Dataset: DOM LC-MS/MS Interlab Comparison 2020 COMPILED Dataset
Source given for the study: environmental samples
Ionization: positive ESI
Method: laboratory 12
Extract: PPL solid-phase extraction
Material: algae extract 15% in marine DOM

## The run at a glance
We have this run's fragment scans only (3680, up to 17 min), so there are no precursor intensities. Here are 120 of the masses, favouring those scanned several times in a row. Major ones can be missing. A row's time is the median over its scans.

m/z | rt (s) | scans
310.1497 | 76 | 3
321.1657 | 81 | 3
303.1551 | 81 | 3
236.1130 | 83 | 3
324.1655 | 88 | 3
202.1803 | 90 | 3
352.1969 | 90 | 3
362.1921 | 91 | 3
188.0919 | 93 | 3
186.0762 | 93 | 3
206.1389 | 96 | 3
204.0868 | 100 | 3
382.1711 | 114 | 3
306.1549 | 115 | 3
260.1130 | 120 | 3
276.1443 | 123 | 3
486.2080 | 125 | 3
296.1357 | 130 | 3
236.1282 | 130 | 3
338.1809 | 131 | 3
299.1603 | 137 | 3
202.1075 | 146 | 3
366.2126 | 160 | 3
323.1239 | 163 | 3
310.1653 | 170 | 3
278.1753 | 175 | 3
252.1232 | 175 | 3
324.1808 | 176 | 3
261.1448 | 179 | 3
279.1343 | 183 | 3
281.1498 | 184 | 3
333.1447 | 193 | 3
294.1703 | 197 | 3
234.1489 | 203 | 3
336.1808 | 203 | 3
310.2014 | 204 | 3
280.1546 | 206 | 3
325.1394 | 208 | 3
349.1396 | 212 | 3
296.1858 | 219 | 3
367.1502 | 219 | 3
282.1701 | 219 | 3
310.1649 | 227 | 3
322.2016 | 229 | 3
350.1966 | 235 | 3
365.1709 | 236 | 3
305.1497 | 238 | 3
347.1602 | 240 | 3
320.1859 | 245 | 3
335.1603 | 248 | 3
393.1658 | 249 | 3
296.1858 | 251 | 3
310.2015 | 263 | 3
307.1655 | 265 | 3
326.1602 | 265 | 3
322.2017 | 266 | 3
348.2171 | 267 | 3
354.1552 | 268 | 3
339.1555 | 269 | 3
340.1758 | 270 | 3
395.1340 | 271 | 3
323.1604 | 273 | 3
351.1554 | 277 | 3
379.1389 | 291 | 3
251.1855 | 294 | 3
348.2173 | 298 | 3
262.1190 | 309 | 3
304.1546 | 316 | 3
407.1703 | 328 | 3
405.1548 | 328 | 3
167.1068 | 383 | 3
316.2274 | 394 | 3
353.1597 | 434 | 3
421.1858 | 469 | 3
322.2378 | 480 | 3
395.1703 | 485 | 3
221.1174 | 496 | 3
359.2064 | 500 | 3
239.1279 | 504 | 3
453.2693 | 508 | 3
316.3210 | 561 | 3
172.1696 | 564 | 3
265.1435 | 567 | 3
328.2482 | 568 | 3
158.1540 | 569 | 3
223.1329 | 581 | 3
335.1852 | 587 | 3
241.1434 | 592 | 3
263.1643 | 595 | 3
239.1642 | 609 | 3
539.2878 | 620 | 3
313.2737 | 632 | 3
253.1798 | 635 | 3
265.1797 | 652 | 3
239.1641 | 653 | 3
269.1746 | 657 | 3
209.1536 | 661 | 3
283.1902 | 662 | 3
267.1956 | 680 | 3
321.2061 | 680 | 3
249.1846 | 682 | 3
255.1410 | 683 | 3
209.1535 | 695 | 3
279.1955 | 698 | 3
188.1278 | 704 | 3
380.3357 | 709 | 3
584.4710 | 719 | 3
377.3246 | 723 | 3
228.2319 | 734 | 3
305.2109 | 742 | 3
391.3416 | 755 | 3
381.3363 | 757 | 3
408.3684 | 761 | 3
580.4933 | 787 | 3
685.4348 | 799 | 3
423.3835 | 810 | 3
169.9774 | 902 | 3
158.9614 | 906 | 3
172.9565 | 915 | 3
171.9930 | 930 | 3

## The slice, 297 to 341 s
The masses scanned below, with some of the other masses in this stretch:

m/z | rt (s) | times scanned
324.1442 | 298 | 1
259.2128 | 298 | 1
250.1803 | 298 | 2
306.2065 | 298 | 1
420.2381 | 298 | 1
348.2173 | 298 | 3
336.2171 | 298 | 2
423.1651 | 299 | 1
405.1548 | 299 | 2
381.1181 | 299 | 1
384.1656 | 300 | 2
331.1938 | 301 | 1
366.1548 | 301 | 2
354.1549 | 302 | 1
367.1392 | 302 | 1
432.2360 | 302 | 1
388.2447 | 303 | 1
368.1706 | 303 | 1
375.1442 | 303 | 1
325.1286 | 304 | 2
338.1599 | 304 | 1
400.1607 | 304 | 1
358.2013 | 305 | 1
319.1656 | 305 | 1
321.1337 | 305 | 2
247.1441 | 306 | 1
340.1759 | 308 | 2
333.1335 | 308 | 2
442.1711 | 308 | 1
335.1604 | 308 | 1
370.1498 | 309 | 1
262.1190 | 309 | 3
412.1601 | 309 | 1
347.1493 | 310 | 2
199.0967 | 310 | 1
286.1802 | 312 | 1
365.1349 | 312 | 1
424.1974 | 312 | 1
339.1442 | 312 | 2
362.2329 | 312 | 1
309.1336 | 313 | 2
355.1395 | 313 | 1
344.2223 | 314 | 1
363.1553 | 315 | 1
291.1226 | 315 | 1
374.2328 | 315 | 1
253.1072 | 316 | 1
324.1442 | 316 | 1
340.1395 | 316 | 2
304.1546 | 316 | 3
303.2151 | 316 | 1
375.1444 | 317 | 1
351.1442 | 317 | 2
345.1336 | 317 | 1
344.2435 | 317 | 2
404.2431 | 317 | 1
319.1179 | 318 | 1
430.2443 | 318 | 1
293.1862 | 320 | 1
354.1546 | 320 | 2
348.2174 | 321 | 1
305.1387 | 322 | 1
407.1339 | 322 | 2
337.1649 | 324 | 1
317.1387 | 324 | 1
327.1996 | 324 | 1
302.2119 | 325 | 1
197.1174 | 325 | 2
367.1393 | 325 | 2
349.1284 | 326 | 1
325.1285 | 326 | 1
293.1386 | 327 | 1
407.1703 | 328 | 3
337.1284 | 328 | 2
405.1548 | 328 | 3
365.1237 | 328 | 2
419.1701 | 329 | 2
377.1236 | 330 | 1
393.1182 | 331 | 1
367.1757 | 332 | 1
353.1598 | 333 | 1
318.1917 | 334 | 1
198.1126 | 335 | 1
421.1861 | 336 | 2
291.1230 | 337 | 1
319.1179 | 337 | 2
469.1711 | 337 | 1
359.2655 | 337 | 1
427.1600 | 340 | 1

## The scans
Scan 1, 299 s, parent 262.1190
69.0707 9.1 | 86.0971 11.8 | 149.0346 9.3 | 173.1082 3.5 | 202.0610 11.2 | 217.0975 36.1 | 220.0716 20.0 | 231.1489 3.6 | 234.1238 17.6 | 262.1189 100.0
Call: [M+H]+, C13H15N3O3, CC(C)C1(C)N=C(c2ncccc2C(=O)O)NC1=O, Imazapyr [level 2].
Peaks: 262.1189 precursor; 234.1238 C12H16N3O2+ (loss of CO); 220.0716 C10H10N3O3+ (loss of C3H6); 217.0975 C12H13N2O2+ (loss of CH3NO); 202.0610 C10H8N3O2+ (loss of C3H8O); 173.1082 C11H13N2+ (loss of C2H3NO3); 149.0346 C7H5N2O2+; 86.0971 C5H12N+; 69.0707 C5H9+

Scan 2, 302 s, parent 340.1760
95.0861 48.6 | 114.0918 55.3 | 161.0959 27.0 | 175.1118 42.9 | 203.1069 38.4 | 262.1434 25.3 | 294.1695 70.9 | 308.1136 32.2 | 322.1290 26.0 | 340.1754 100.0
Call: Likely formula C17H25NO6 ([M+H]+, ion C17H26NO6+).
Peaks: 340.1754 precursor; 203.1069 C13H15O2+; 175.1118 C12H15O+; 161.0959 C11H13O+; 114.0918 C6H12NO+; 95.0861 C7H11+

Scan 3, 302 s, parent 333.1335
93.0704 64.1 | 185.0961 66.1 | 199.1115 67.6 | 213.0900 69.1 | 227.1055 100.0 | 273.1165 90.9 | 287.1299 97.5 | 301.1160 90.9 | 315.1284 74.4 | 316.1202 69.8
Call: Likely formula C18H20O6 ([M+H]+, ion C18H21O6+).
Peaks: 199.1115 C14H15O+; 185.0961 C13H13O+; 93.0704 C7H9+

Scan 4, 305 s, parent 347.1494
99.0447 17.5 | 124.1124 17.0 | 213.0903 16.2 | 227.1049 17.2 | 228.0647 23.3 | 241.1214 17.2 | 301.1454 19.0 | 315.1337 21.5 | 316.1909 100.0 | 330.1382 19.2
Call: Neutral losses: CH2O2 to 301.1454. By mass alone: 124.1124 C8H14N+, 99.0447 C5H7O2+. Formula: undetermined. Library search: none.

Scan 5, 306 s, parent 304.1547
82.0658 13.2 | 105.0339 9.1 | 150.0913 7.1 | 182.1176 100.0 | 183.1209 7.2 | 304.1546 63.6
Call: Likely formula C17H21NO4 ([M+H]+, ion C17H22NO4+). Class: Benzene and substituted derivatives.
Peaks: 304.1546 precursor; 182.1176 C10H16NO2+; 150.0913 C9H12NO+; 105.0339 C7H5O+; 82.0658 C5H8N+

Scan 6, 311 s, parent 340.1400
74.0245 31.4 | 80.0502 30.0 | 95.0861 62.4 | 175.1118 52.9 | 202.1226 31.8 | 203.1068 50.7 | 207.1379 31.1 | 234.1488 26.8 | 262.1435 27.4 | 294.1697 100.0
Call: Composition C16H22NO7+; not identified further.
Peaks: 234.1488 C14H20NO2+; 207.1379 C13H19O2+; 203.1068 C13H15O2+; 202.1226 C13H16NO+; 175.1118 C12H15O+; 95.0861 C7H11+; 80.0502 C5H6N+; 74.0245 C2H4NO2+

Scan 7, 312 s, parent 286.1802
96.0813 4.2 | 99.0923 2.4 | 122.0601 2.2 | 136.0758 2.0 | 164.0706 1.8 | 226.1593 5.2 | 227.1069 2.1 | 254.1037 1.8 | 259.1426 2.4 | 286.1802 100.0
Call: Composition C18H24NO2+; not identified further.
Peaks: 286.1802 precursor; 227.1069 C15H15O2+ (loss of C3H9N); 226.1593 C16H20N+ (loss of C2H4O2); 164.0706 C9H10NO2+; 136.0758 C8H10NO+; 122.0601 C7H8NO+; 96.0813 C6H10N+

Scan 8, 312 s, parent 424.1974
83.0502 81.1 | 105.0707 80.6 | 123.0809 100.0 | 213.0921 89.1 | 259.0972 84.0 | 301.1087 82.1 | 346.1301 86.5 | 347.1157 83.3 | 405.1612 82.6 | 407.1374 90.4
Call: Ion formula probably C21H30NO8+. This ion alone may not settle the call.
Peaks: 346.1301 C18H20NO6+; 259.0972 C15H15O4+; 213.0921 C14H13O2+; 105.0707 C8H9+; 83.0502 C5H7O+

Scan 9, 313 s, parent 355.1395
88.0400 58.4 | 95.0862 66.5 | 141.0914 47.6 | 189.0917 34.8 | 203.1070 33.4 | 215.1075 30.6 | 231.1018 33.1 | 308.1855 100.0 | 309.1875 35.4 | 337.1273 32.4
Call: By mass alone: 141.0914 C8H13O2+, 95.0862 C7H11+, 88.0400 C3H6NO2+. Formula: undetermined. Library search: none.

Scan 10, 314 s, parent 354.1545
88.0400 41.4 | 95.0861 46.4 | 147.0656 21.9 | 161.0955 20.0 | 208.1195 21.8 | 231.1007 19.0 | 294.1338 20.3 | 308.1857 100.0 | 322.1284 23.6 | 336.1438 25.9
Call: Ion formula probably C17H24NO7+.
Peaks: 322.1284 C16H20NO6+ (loss of CH4O); 294.1338 C15H20NO5+ (loss of C2H4O2); 208.1195 C8H18NO5+; 147.0656 C6H11O4+; 95.0861 C7H11+; 88.0400 C3H6NO2+

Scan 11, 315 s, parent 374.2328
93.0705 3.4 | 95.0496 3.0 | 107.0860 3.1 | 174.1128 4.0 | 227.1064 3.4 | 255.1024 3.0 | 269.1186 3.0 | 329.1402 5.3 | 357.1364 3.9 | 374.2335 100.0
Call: Ion formula probably C22H32NO4+.
Peaks: 374.2335 precursor; 227.1064 C15H15O2+; 174.1128 C8H16NO3+; 107.0860 C8H11+; 95.0496 C6H7O+; 93.0705 C7H9+

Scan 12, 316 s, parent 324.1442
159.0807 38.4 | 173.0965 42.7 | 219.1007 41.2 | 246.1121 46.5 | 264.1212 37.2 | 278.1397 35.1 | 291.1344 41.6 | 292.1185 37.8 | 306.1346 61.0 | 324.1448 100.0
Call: Composition C16H22NO6+; not identified further.
Peaks: 324.1448 precursor; 306.1346 C16H20NO5+ (loss of H2O); 292.1185 C15H18NO5+ (loss of CH4O); 278.1397 C15H20NO4+ (loss of CH2O2); 173.0965 C12H13O+; 159.0807 C11H11O+

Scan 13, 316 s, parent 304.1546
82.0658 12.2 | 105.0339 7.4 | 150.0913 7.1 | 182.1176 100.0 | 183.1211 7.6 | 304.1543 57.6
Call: Neutral formula C17H21NO4 ([M+H]+); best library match Cocaine, SMILES COC(=O)C1C(OC(=O)c2ccccc2)CC2CCC1N2C.
Peaks: 304.1543 precursor; 182.1176 C10H16NO2+ (piece *C1CC2CCC(C1C(=O)OC)N2C); 150.0913 C9H12NO+; 105.0339 C7H5O+ benzoyl; 82.0658 C5H8N+

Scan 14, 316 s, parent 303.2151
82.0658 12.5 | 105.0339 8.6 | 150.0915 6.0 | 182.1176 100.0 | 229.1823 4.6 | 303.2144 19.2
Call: By mass alone: 150.0915 C9H12NO+, 82.0658 C5H8N+. Formula: undetermined. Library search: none.

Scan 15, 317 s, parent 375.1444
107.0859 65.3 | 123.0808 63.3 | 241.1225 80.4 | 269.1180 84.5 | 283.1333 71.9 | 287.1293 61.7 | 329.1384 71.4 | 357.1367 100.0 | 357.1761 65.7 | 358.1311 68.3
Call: Likely formula C20H22O7 ([M+H]+, ion C20H23O7+).
Peaks: 329.1384 C19H21O5+ (loss of CH2O2); 287.1293 C17H19O4+ (loss of C3H4O3); 283.1333 C18H19O3+ (loss of C2H4O4); 269.1180 C17H17O3+; 241.1225 C16H17O2+; 107.0859 C8H11+

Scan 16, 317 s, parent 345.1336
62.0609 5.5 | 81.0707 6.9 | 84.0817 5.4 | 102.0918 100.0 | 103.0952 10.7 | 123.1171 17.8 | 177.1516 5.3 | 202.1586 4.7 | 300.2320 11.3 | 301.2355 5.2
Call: Composition C19H21O6+; not identified further. This ion alone may not settle the call. Some main peaks are unassigned, so the spectrum may be mixed.

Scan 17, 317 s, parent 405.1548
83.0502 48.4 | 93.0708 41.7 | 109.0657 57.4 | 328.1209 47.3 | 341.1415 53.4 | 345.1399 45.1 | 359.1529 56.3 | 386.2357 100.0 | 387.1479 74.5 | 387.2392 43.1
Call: Likely formula C21H24O8 ([M+H]+, ion C21H25O8+).
Peaks: 109.0657 C7H9O+; 93.0708 C7H9+; 83.0502 C5H7O+

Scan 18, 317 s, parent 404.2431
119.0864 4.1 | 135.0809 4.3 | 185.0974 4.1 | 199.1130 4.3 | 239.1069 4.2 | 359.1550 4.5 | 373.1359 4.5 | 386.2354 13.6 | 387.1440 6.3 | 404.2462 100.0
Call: Ion formula probably C23H34NO5+.
Peaks: 404.2462 precursor; 199.1130 C14H15O+; 185.0974 C13H13O+; 135.0809 C9H11O+; 119.0864 C9H11+

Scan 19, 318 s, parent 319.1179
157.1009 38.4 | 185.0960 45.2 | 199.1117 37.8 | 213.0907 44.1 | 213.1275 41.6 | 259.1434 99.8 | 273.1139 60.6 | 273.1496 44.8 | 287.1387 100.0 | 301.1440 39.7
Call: Ion formula probably C17H19O6+.
Peaks: 273.1139 C16H17O4+ (loss of CH2O2); 213.1275 C15H17O+; 199.1117 C14H15O+; 185.0960 C13H13O+; 157.1009 C12H13+

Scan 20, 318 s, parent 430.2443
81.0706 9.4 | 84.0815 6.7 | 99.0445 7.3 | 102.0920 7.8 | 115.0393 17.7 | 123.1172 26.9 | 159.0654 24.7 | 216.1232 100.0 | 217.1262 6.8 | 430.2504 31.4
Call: [M+H]+ of C21H35NO8; best candidate, uncertain: COC(=O)CCC(=O)OCCN1C(C)(C)CC(OC(=O)CCC(=O)OC)CC1(C)C.
Candidates for C21H35NO8 [M+H]+, with the chance of each: COC(=O)CCC(=O)OCCN1C(C)(C)CC(OC(=O)CCC(=O)OC)CC1(C)C, p=64%; something else, p=36%
Peaks: 216.1232 C10H18NO4+; 159.0654 C7H11O4+; 123.1172 C9H15+; 115.0393 C5H7O3+; 102.0920 C5H12NO+; 99.0445 C5H7O2+; 84.0815 C5H10N+; 81.0706 C6H9+

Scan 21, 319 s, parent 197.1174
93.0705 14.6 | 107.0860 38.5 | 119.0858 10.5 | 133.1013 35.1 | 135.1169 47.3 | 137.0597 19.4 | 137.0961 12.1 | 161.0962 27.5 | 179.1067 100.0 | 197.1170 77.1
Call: C11H16O3, seen as [M+H]+. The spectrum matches Loliolide, CC1(C)CC(O)CC2(C)OC(=O)C=C12 (MSI level 2). Stereochemistry is not determined.
Peaks: 197.1170 precursor; 179.1067 C11H15O2+ (loss of H2O); 161.0962 C11H13O+ (loss of 2 H2O); 137.0961 C9H13O+ (loss of C2H4O2); 137.0597 C8H9O2+ (loss of C3H8O); 135.1169 C10H15+ (loss of CH2O3); 119.0858 C9H11+ (loss of C2H6O3); 107.0860 C8H11+ (loss of C3H6O3); 93.0705 C7H9+

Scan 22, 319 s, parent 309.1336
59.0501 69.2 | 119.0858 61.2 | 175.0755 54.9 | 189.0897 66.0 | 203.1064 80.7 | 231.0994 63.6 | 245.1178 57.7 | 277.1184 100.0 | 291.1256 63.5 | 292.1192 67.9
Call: Likely formula C16H20O6 ([M+H]+, ion C16H21O6+).
Peaks: 245.1178 C15H17O3+ (loss of CH2O2 + H2O); 203.1064 C13H15O2+; 175.0755 C11H11O2+; 119.0858 C9H11+; 59.0501 C3H7O+

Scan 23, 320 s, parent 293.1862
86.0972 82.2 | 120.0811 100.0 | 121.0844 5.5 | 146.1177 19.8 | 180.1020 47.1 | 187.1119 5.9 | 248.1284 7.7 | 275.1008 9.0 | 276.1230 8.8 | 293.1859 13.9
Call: Tentatively COC(=O)C(Cc1ccccc1)NC(=O)C(N)CC(C)C or a related isomer (C16H24N2O3, [M+H]+).
Candidates for C16H24N2O3 [M+H]+, with the chance of each: COC(=O)C(Cc1ccccc1)NC(=O)C(N)CC(C)C, p=39%; something else, p=61%
Peaks: 293.1859 precursor; 248.1284 C14H18NO3+ (loss of C2H7N); 187.1119 C13H15O+; 180.1020 C10H14NO2+; 146.1177 C7H16NO2+; 120.0811 C8H10N+; 86.0972 C5H12N+

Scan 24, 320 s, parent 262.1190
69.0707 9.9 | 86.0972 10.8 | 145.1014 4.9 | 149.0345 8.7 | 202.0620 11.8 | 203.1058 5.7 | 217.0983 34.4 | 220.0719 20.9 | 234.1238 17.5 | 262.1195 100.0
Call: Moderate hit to Imazapyr, CC(C)C1(C)N=C(c2ncccc2C(=O)O)NC1=O; C13H15N3O3 as [M+H]+. The formula is firmer than the structure.
Peaks: 262.1195 precursor; 234.1238 C12H16N3O2+ (loss of CO); 220.0719 C10H10N3O3+ (loss of C3H6); 217.0983 C12H13N2O2+ (loss of CH3NO); 202.0620 C10H8N3O2+ (loss of C3H8O); 149.0345 C7H5N2O2+; 86.0972 C5H12N+; 69.0707 C5H9+

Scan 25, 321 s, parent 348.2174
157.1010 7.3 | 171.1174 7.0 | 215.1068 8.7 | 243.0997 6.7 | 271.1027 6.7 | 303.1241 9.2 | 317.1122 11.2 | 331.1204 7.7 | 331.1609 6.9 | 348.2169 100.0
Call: Composition C20H30NO4+; not identified further.
Peaks: 348.2169 precursor; 215.1068 C14H15O2+; 171.1174 C13H15+; 157.1010 C12H13+

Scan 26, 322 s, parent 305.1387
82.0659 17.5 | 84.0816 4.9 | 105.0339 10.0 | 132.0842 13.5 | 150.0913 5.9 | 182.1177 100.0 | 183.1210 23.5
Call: Likely formula C17H20O5 ([M+H]+, ion C17H21O5+). Some main peaks are unassigned, so the spectrum may be mixed.

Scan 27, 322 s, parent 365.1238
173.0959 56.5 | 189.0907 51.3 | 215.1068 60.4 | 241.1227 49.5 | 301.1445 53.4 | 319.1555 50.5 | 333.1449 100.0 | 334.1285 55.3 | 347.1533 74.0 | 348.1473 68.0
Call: Reads as metal adduct ion.

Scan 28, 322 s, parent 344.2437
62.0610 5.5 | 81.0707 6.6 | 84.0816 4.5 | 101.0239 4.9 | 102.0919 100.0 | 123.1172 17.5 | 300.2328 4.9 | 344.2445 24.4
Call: Likely formula C18H33NO5 ([M+H]+, ion C18H34NO5+).
Peaks: 344.2445 precursor; 123.1172 C9H15+; 102.0919 C5H12NO+; 101.0239 C4H5O3+; 84.0816 C5H10N+; 81.0707 C6H9+; 62.0610 C2H8NO+

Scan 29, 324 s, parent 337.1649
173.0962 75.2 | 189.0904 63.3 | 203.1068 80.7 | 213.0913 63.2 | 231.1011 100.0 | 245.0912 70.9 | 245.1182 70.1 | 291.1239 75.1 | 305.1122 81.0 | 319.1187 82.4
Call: Likely formula C18H24O6 ([M+H]+, ion C18H25O6+).
Peaks: 291.1239 C16H19O5+ (loss of C2H6O); 245.1182 C15H17O3+ (loss of C3H8O3); 203.1068 C13H15O2+; 173.0962 C12H13O+

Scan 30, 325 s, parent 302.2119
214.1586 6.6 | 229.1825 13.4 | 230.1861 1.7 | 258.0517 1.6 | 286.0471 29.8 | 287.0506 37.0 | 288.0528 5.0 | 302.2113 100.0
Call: Composition C19H28NO2+; not identified further. This scan alone may not settle the call.

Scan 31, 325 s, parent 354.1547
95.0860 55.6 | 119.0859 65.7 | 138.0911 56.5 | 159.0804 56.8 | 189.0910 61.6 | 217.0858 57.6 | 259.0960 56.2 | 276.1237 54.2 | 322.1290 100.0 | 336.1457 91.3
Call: Composition C17H24NO7+; not identified further.
Peaks: 336.1457 C17H22NO6+ (loss of H2O); 322.1290 C16H20NO6+ (loss of CH4O); 276.1237 C15H18NO4+ (loss of C2H6O3); 217.0858 C13H13O3+; 189.0910 C12H13O2+; 159.0804 C11H11O+; 138.0911 C8H12NO+; 119.0859 C9H11+; 95.0860 C7H11+

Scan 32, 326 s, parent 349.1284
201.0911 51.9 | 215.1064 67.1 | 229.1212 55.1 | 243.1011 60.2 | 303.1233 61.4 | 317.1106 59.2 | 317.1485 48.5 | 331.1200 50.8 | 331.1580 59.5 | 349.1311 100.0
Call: Likely formula C18H20O7 ([M+H]+, ion C18H21O7+).
Peaks: 349.1311 precursor; 303.1233 C17H19O5+ (loss of CH2O2); 215.1064 C14H15O2+; 201.0911 C13H13O2+

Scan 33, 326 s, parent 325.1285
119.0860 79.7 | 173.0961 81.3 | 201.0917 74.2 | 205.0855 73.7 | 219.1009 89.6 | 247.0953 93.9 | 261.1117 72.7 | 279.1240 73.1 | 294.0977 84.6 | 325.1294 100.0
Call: Likely formula C16H20O7 ([M+H]+, ion C16H21O7+).
Peaks: 325.1294 precursor; 279.1240 C15H19O5+ (loss of CH2O2); 201.0917 C13H13O2+; 173.0961 C12H13O+; 119.0860 C9H11+

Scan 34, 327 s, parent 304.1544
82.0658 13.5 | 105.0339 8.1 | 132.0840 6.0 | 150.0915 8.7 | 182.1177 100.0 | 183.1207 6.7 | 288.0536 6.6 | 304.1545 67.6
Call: Composition C17H22NO4+; not identified further.
Peaks: 304.1545 precursor; 182.1177 C10H16NO2+; 150.0915 C9H12NO+; 105.0339 C7H5O+; 82.0658 C5H8N+

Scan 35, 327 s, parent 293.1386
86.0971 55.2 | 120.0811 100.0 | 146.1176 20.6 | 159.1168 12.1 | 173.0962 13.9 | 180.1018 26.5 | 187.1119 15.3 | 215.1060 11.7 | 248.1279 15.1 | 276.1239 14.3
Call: By mass alone: 159.1168 C12H15+, 146.1176 C7H16NO2+, 120.0811 C8H10N+, 86.0971 C5H12N+. Possible markers: 120.0811 (phenylalanine immonium), 86.0971 (leucine or isoleucine immonium). Formula: undetermined. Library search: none.

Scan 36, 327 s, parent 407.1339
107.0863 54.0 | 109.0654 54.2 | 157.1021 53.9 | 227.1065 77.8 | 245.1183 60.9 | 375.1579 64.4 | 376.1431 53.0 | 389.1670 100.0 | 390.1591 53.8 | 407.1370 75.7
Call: Likely formula C20H22O9 ([M+H]+, ion C20H23O9+).
Peaks: 407.1370 precursor; 245.1183 C15H17O3+; 227.1065 C15H15O2+; 157.1021 C12H13+; 109.0654 C7H9O+; 107.0863 C8H11+

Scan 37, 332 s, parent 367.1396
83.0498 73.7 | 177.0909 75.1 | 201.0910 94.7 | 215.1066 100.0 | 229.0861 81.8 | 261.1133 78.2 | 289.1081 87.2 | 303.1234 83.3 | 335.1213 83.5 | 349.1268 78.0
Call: Likely formula C18H22O8 ([M+H]+, ion C18H23O8+).
Peaks: 303.1234 C17H19O5+ (loss of CH2O2 + H2O); 289.1081 C16H17O5+ (loss of C2H6O3); 261.1133 C15H17O4+; 229.0861 C14H13O3+; 215.1066 C14H15O2+; 201.0910 C13H13O2+; 177.0909 C11H13O2+; 83.0498 C5H7O+

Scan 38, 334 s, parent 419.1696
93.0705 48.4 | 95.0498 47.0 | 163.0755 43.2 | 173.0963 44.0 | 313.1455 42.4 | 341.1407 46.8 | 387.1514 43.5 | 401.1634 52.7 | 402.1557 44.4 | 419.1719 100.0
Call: Composition C22H27O8+; not identified further.
Peaks: 419.1719 precursor; 341.1407 C20H21O5+ (loss of C2H6O3); 313.1455 C19H21O4+; 173.0963 C12H13O+; 163.0755 C10H11O2+; 95.0498 C6H7O+; 93.0705 C7H9+

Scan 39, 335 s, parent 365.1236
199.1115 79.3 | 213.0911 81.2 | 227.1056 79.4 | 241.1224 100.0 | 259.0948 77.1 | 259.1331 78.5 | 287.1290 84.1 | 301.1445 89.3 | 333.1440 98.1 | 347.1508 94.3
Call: Probably not a sample metabolite as such: calcium adduct ion, CaC16H25N2O3S+.

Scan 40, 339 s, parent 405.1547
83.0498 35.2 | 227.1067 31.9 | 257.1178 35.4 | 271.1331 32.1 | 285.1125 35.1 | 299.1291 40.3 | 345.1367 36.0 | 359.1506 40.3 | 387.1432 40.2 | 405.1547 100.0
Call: Composition C21H25O8+; not identified further.
Peaks: 405.1547 precursor; 359.1506 C20H23O6+ (loss of CH2O2); 299.1291 C18H19O4+; 285.1125 C17H17O4+; 271.1331 C17H19O3+; 257.1178 C16H17O3+; 227.1067 C15H15O2+; 83.0498 C5H7O+

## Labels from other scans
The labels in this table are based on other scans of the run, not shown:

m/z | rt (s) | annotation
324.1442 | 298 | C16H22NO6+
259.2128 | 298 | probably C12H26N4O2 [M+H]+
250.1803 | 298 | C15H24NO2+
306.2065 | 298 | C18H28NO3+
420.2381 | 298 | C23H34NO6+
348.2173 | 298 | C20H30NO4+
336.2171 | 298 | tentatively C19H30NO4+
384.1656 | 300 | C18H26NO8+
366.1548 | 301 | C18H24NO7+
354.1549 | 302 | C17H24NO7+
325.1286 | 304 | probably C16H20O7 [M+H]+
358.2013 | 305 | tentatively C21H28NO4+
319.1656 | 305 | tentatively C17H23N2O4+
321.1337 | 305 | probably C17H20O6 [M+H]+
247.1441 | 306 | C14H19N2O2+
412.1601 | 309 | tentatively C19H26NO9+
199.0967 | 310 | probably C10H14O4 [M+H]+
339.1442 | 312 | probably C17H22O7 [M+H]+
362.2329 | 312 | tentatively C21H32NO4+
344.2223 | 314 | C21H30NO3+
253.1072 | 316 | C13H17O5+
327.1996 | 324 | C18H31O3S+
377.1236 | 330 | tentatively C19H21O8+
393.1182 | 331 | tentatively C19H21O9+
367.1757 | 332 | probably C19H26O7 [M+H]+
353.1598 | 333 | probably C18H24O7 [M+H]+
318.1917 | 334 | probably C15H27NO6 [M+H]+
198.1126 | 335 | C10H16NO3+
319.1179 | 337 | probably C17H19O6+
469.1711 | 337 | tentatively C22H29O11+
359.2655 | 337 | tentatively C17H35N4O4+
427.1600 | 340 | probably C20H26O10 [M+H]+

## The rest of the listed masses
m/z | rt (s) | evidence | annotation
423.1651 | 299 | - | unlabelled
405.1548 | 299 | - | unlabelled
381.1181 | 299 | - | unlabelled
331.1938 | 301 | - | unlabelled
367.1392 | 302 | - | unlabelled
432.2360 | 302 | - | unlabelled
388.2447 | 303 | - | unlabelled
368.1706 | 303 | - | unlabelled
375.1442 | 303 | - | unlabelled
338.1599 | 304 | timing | probably [M+NH4]+ of the molecule that gives 321.1337 (C17H20O6)
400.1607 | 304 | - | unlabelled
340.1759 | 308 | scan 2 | probably C17H25NO6 [M+H]+
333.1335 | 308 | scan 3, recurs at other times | probably C18H20O6 [M+H]+ (perhaps background, or a peak's tail)
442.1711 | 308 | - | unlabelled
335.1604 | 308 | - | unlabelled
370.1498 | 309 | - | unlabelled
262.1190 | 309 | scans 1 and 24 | putatively Imazapyr, C13H15N3O3 [M+H]+
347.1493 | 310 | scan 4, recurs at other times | unlabelled (perhaps background, or a peak's tail)
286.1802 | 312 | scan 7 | C18H24NO2+
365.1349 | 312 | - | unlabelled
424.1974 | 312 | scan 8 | tentatively C21H30NO8+
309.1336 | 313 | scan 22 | probably C16H20O6 [M+H]+
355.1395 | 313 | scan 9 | unlabelled
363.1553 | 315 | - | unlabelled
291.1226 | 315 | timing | probably [M+H-H2O]+ of the molecule that gives 309.1336 (C16H20O6)
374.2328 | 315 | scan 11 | tentatively C22H32NO4+
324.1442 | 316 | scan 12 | C16H22NO6+
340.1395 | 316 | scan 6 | C16H22NO7+
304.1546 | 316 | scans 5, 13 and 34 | putatively Cocaine, C17H21NO4 [M+H]+
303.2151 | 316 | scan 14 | unlabelled
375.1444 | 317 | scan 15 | probably C20H22O7 [M+H]+
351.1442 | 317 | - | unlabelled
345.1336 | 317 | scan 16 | probably C19H21O6+ (the spectrum may be mixed)
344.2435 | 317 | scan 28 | probably C18H33NO5 [M+H]+
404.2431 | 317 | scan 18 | tentatively C23H34NO5+
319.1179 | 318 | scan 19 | tentatively C17H19O6+
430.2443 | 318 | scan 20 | tentatively COC(=O)CCC(=O)OCCN1C(C)(C)CC(OC(=O)CCC(=O)OC)CC1(C)C, C21H35NO8 [M+H]+, usually a lab contaminant
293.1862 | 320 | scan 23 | tentatively COC(=O)C(Cc1ccccc1)NC(=O)C(N)CC(C)C or an isomer, C16H24N2O3 [M+H]+
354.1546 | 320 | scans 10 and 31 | tentatively C17H24NO7+
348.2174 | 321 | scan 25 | C20H30NO4+
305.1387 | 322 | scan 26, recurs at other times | probably C17H20O5 [M+H]+ (the spectrum may be mixed) (perhaps background, or a peak's tail)
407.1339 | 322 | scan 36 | probably C20H22O9 [M+H]+
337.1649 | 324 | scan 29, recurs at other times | probably C18H24O6 [M+H]+ (perhaps background, or a peak's tail)
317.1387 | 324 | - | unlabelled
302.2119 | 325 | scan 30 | probably C19H28NO2+
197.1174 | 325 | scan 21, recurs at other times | putatively Loliolide, C11H16O3 [M+H]+ (perhaps background, or a peak's tail)
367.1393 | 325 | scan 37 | probably C18H22O8 [M+H]+
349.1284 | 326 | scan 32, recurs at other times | probably C18H20O7 [M+H]+ (perhaps background, or a peak's tail)
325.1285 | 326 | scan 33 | probably C16H20O7 [M+H]+
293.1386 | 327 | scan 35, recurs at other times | unlabelled (perhaps background, or a peak's tail)
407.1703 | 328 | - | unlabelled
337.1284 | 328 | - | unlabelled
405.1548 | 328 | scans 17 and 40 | probably C21H24O8 [M+H]+
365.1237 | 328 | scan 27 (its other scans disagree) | probably a metal adduct ion
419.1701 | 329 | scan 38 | C22H27O8+
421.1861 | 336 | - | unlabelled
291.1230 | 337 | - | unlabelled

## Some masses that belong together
- At 305 s, 2 masses probably come from one molecule, C17H20O6: 321.1337 [M+H]+ and 338.1599 [M+NH4]+.
- At 313 s, 2 masses probably come from one molecule, C16H20O6: 309.1336 [M+H]+ and 291.1226 [M+H-H2O]+.